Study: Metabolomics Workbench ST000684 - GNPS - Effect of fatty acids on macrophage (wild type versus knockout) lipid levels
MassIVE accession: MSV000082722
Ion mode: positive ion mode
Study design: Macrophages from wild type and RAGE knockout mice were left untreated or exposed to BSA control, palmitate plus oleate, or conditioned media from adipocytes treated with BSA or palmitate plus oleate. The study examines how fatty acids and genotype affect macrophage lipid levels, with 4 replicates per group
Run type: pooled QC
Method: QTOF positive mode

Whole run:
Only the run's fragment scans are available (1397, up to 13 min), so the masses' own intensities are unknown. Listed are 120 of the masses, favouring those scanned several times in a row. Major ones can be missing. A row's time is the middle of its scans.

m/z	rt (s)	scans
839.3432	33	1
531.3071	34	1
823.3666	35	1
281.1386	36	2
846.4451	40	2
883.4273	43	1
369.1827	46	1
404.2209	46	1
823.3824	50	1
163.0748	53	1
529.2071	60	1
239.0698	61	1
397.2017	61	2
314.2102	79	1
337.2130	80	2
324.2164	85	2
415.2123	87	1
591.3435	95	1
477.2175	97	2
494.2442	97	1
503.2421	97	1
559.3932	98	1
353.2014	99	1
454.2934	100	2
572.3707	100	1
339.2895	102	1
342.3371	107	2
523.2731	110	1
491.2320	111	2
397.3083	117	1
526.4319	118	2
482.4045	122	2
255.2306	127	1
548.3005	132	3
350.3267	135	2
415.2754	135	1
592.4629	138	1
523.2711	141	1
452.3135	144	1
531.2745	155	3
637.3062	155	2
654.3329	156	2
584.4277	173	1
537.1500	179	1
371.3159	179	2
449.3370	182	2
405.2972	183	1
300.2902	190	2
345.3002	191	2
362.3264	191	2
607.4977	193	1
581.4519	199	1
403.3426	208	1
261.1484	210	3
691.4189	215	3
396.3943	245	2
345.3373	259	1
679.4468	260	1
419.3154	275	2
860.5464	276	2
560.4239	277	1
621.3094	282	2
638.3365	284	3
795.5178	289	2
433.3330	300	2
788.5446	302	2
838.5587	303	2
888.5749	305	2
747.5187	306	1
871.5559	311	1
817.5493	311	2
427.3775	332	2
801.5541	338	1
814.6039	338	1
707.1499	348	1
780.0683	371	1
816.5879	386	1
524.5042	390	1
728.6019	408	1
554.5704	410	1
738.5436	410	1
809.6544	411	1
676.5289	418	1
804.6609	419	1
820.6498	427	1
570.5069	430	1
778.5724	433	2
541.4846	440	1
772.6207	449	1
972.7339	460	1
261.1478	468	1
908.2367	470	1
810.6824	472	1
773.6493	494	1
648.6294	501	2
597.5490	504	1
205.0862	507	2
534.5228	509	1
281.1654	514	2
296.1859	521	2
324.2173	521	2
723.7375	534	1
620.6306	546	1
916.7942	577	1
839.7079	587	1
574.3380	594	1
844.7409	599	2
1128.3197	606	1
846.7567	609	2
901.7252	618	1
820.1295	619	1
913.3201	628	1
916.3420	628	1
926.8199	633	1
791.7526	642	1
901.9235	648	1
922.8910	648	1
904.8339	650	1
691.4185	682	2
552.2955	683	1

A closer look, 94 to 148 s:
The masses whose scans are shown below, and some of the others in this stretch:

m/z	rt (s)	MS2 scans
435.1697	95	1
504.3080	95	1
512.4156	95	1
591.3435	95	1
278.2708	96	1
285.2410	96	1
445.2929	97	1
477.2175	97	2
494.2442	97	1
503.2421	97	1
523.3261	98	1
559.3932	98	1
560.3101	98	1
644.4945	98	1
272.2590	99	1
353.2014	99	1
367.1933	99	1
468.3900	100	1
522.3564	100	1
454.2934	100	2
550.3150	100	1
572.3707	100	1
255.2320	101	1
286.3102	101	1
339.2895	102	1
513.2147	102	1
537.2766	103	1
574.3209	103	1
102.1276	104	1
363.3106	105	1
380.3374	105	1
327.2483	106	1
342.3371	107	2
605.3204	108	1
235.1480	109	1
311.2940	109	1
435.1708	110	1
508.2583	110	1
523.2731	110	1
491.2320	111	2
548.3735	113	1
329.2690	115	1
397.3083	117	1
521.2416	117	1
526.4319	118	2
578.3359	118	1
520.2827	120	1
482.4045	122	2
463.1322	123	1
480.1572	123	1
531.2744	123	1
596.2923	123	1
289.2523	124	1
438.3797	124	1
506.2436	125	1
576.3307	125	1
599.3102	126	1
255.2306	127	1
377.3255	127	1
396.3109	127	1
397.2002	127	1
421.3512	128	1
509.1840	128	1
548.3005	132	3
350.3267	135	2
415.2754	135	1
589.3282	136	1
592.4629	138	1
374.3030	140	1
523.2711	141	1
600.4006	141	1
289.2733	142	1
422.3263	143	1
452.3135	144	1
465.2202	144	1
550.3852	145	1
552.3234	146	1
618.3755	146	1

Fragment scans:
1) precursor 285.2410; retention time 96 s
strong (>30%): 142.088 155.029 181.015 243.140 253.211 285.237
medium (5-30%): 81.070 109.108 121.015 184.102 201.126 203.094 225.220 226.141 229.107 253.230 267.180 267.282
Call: Tentative composition C17H33O3+. This scan alone may not settle the call.

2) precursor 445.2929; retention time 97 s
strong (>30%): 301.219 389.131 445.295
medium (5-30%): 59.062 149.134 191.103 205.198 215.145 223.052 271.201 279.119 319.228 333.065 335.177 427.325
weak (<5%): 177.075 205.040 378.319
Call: Tentative composition C27H41O5+. This spectrum alone may not be enough to confirm it.

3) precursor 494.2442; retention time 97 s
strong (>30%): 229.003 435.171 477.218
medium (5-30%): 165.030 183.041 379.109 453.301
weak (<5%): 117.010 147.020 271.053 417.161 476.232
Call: Tentative composition C22H42NO7P2+. This ion alone may not settle the call. (p = 0.65).
Peak assignments: 477.218: C22H39O7P2+ (loss of NH3); 435.171: C19H33O7P2+ (loss of C3H9N); 379.109: C15H25O7P2+ (loss of C7H17N); 229.003: C5H11O6P2+

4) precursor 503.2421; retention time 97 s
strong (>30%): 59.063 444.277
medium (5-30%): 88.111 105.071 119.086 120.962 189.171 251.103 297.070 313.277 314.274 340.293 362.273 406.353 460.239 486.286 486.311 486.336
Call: Low-mass fragments fit 119.086 C9H11+, 88.111 C5H14N+.

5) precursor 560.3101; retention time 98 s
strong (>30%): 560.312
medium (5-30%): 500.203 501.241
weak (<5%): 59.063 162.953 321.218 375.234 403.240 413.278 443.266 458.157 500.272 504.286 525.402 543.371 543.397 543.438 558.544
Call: Tentative composition C26H52KNO7P+. This scan alone may not settle the call.

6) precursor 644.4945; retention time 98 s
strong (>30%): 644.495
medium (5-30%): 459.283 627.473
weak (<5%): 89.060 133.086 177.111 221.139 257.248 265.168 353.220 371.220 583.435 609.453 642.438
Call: Tentative composition C32H70NO11+. This scan alone may not settle the call.

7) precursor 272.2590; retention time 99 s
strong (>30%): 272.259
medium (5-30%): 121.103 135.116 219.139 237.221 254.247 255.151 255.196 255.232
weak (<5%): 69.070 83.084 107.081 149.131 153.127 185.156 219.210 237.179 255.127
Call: Composition C16H34NO2+; not identified further.

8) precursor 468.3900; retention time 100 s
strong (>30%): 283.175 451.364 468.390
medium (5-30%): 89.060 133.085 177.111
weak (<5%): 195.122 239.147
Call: Tentatively Hexaethylene glycol monododecyl ether, CCCCCCCCCCCCOCCOCCOCCOCCOCCOCCO or a related isomer (C24H50O7, [M+NH4]+). (p = 0.51). Class: Organooxygen compounds.
Candidates for C24H50O7 [M+NH4]+, with the chance of each: Hexaethylene glycol monododecyl ether, CCCCCCCCCCCCOCCOCCOCCOCCOCCOCCO: 0.36; CCCCCCCCCCC(C)OCCOCCOCCOCCOCCOCCO (in silico): 0.04; CCCCCCCC(CCCC)OCCOCCOCCOCCOCCOCCO: 0.03; other: 0.57
Peak assignments: 468.390: precursor; 451.364: C24H51O7+ (loss of NH3); 283.175: C12H27O7+ (loss of C12H27N)

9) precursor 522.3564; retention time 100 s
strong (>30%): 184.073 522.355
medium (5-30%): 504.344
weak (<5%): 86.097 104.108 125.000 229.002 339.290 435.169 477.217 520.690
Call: Level 3: LPC 18:1 | C26H52NO7P | [M+H]+. The chain is known only by its carbons and double bonds.
Peak assignments: 522.355: precursor; 504.344: C26H51NO6P+ (loss of H2O); 184.073: C5H15NO4P+; 104.108: C5H14NO+

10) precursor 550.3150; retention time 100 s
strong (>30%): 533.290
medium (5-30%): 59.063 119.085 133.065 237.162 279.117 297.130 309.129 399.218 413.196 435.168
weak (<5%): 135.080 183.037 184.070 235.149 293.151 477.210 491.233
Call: Losses from the precursor: NH3 to 533.290. Low-mass fragments fit 119.085 C9H11+.

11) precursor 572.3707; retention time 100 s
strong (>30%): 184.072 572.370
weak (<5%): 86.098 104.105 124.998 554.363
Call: Composition C30H55NO7P+; not identified further. This scan alone may not settle the call.

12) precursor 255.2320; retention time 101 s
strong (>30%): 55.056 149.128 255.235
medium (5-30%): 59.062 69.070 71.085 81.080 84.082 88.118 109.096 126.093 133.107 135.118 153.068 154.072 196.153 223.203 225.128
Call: Low-mass fragments fit 71.085 C5H11+, 69.070 C5H9+.

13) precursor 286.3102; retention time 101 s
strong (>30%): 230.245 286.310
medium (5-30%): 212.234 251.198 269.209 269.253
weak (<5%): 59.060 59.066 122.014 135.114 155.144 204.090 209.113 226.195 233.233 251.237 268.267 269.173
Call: Tentative composition C18H40NO+. This scan alone may not settle the call.

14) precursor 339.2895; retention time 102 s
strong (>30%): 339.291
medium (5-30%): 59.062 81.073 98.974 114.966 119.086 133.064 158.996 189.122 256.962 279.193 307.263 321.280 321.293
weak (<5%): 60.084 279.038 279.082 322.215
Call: Composition C21H39O3+; not identified further.

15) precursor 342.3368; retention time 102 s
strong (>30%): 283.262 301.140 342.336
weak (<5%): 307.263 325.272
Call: Tentatively hexadecanoylcholine, CCCCCCCCCCCCCCCC(=O)OCC[N+](C)(C)C or a related isomer (C21H44NO2, [M]+). (p = 0.53).
Peak assignments: 342.336: precursor; 283.262: C18H35O2+ (loss of C3H9N)

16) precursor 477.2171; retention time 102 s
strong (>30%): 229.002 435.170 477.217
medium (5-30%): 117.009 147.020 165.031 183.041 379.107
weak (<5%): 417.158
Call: Tentative composition C22H39O7P2+. (p = 0.74).
Peak assignments: 477.217: precursor; 435.170: C19H33O7P2+ (loss of C3H6); 379.107: C15H25O7P2+ (loss of C7H14); 229.002: C5H11O6P2+; 165.031: C5H10O4P+

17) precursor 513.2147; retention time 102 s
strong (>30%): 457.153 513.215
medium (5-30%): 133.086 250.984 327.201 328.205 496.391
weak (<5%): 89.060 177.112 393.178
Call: Losses from the precursor: C4H8 to 457.153. Ranked ion formulas (unconfirmed): C25H37O9S+ 0.08.

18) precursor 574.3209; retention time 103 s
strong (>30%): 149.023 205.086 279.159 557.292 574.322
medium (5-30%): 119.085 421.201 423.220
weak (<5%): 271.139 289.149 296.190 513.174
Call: Losses from the precursor: NH3 to 557.292. Low-mass fragments fit 119.085 C9H11+.

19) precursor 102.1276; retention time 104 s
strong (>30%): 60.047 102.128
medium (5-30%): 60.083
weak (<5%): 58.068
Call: Tentative composition C6H16N+. May be an in-source fragment.

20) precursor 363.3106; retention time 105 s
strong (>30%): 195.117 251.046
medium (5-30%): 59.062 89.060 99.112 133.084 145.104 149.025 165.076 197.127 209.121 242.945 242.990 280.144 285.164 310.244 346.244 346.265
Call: Tentative composition C20H43O5+.

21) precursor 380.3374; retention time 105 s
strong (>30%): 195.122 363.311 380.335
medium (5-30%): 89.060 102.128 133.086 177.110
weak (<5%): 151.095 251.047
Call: Likely 3,6,9,12-Tetraoxatetracosan-1-ol, CCCCCCCCCCCCOCCOCCOCCOCCO or a close isomer (C20H42O5, [M+NH4]+). (p = 0.79).
Peak assignments: 380.335: precursor; 363.311: C20H43O5+ (loss of NH3); 195.122: C8H19O5+ (loss of C12H27N)

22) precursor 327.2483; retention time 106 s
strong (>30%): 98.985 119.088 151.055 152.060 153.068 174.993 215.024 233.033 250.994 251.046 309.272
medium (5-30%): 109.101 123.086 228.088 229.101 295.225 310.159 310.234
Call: Low-mass fragments fit 109.101 C8H13+.

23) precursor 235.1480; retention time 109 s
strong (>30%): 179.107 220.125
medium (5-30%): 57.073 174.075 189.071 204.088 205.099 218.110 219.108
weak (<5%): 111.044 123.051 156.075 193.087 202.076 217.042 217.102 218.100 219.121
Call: Tentative composition C18H19+. May be an in-source fragment. (p = 0.87).
Peak assignments: 220.125: C17H16+•

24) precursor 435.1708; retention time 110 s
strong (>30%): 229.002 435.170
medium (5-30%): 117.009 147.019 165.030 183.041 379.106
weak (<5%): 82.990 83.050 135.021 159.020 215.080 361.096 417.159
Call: C19H33O7P2+; most likely C19H32O7P2 as [M+H]+. No structure assigned. (p = 0.95).
Candidates for C19H32O7P2 [M+H]+, with the chance of each: CC(C)(C)c1ccc(OP2OCC(CO)(COP(O)O)CO2)c(C(C)(C)C)c1 (in silico): 0.20; other: 0.80
Peak assignments: 435.170: precursor; 417.159: C19H31O6P2+ (loss of H2O); 379.106: C15H25O7P2+ (loss of C4H8); 229.002: C5H11O6P2+; 159.020: C6H8O3P+

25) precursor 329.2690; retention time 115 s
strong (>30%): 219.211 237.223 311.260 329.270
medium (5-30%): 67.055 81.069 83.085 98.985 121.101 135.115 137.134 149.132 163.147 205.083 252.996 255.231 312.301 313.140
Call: Composition C19H37O4+; not identified further. (p = 1.00).
Peak assignments: 329.270: precursor; 311.260: C19H35O3+ (loss of H2O); 255.231: C16H31O2+ (loss of C3H6O2); 237.223: C16H29O+ (loss of C3H8O3); 219.211: C16H27+; 149.132: C11H17+; 121.101: C9H13+; 83.085: C6H11+; 81.069: C6H9+; 67.055: C5H7+

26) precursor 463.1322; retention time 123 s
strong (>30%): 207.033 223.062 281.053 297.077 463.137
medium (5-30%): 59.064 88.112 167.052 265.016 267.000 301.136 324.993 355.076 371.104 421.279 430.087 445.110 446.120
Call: Reads as siloxane background ion. (p = 0.95)

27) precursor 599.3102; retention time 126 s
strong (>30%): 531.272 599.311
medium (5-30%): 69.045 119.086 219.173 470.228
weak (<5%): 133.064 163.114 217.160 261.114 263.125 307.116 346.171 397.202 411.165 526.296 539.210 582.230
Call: Low-mass fragments fit 119.086 C9H11+, 69.045 C3H5N2+.

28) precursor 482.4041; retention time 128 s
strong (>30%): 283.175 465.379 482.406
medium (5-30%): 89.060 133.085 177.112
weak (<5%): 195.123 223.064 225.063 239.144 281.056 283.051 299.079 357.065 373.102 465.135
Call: C25H56NO7+; most likely C25H52O7 as [M+NH4]+. No structure assigned. (p = 0.93).
Candidates for C25H52O7 [M+NH4]+, with the chance of each: CCCCCCCCCCCCCOCCOCCOCCOCCOCCOCCO: 0.22; CCCCCCCCCCCC(C)OCCOCCOCCOCCOCCOCCO (in silico): 0.10; other: 0.68
Peak assignments: 482.406: precursor; 465.379: C25H53O7+ (loss of NH3); 283.175: C12H27O7+ (loss of C13H29N)

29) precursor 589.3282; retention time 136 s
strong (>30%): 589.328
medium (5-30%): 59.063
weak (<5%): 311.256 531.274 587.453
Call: Tentative composition C35H45N2O6+. This ion alone may not settle the call.

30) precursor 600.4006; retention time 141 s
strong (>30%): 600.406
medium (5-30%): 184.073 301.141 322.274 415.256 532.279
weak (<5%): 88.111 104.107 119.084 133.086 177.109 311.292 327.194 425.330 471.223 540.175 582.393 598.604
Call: lysophosphatidylcholine; LPC 24:4; C32H58NO7P; [M+H]+.
Peak assignments: 600.406: precursor; 582.393: C32H57NO6P+ (loss of H2O); 322.274: C20H36NO2+; 301.141: C11H26O7P+; 184.073: C5H15NO4P+; 104.107: C5H14NO+

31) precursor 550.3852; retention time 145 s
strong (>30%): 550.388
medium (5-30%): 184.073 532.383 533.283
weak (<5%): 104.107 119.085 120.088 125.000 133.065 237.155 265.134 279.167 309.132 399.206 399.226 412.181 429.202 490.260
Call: LPC 20:1, C28H56NO7P, [M+H]+; lysophosphatidylcholine by its class-specific fragments. Double-bond position and branching are not determined.
Peak assignments: 550.388: precursor; 184.073: C5H15NO4P+; 133.065: C9H9O+; 119.085: C9H11+; 104.107: C5H14NO+

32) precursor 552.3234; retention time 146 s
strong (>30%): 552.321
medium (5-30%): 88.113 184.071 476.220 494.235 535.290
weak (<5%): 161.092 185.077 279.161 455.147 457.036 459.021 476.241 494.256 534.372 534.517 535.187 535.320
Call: Low-mass fragments fit 161.092 C6H13N2O3+, 88.113 C5H14N+.

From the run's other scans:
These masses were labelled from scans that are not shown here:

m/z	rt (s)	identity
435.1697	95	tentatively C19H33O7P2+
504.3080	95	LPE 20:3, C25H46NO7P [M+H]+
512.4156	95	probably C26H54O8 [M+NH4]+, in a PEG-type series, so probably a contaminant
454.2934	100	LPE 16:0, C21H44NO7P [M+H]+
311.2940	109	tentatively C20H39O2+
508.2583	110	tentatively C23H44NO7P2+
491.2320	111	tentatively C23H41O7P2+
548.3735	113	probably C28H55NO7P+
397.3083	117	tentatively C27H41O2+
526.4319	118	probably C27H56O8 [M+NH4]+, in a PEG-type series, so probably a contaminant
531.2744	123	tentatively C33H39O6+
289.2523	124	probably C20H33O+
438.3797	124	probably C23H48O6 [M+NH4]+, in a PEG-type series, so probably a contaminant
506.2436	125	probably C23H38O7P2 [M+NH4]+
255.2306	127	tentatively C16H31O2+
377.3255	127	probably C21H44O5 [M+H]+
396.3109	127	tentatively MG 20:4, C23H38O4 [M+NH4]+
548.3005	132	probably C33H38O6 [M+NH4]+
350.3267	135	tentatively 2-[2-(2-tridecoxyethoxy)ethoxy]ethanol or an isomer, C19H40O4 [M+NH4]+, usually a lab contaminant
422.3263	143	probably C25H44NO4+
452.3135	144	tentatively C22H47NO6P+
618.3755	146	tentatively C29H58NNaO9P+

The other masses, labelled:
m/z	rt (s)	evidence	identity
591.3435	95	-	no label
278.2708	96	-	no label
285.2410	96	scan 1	tentatively C17H33O3+
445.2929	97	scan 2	tentatively C27H41O5+
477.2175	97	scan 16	tentatively C22H39O7P2+
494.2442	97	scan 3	tentatively C22H42NO7P2+
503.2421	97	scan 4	no label
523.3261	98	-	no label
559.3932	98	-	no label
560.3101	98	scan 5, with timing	probably [M+K]+ of the molecule that gives 522.3564 (LPC 18:1)
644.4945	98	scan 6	tentatively C32H70NO11+
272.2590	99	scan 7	probably C16H34NO2+
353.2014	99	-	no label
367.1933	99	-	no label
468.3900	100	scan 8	tentatively Hexaethylene glycol monododecyl ether or an isomer, C24H50O7 [M+NH4]+, usually a lab contaminant
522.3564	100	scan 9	LPC 18:1, C26H52NO7P [M+H]+
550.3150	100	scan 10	no label
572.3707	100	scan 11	probably C30H55NO7P+
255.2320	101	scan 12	no label
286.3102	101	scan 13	tentatively C18H40NO+
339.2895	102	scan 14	probably C21H39O3+
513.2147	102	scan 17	no label
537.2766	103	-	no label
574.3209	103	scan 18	no label
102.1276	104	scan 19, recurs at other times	tentatively C6H16N+ (perhaps background, or a peak's tail)
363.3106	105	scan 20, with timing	probably [M+H]+ of the molecule that gives 380.3374 (likely 3,6,9,12-Tetraoxatetracosan-1-ol or an isomer), usually a lab contaminant
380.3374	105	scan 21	likely 3,6,9,12-Tetraoxatetracosan-1-ol or an isomer, C20H42O5 [M+NH4]+, usually a lab contaminant
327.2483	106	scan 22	no label
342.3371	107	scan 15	tentatively hexadecanoylcholine or an isomer, C21H44NO2 [M]+
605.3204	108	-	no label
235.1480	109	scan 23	tentatively C18H19+
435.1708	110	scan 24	probably C19H32O7P2 [M+H]+
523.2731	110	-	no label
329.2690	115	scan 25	C19H37O4+
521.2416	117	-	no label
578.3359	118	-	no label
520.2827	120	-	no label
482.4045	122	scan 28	probably C25H52O7 [M+NH4]+, in a PEG-type series, so probably a contaminant
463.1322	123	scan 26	probably a siloxane background ion
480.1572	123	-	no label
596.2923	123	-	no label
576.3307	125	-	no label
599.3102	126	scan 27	no label
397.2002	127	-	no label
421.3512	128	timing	probably [M+H]+ of the molecule that gives 438.3797 (C23H48O6), in a PEG-type series, so probably a contaminant
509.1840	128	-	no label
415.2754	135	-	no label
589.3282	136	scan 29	tentatively C35H45N2O6+
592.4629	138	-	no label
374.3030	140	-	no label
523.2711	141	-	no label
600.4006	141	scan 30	LPC 24:4, C32H58NO7P [M+H]+
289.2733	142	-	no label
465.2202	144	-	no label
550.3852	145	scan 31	LPC 20:1, C28H56NO7P [M+H]+
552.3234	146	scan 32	no label

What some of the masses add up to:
- At 100 s, 2 masses probably come from one molecule, LPC 18:1 (C26H52NO7P): 522.3564 [M+H]+ and 560.3101 [M+K]+.
- At 105 s, 2 masses probably come from one molecule, likely 3,6,9,12-Tetraoxatetracosan-1-ol or an isomer (C20H42O5), usually a lab contaminant: 380.3374 [M+NH4]+ and 363.3106 [M+H]+.
- At 124 s, 2 masses probably come from one molecule, C23H48O6, in a PEG-type series, so probably a contaminant: 438.3797 [M+NH4]+ and 421.3512 [M+H]+.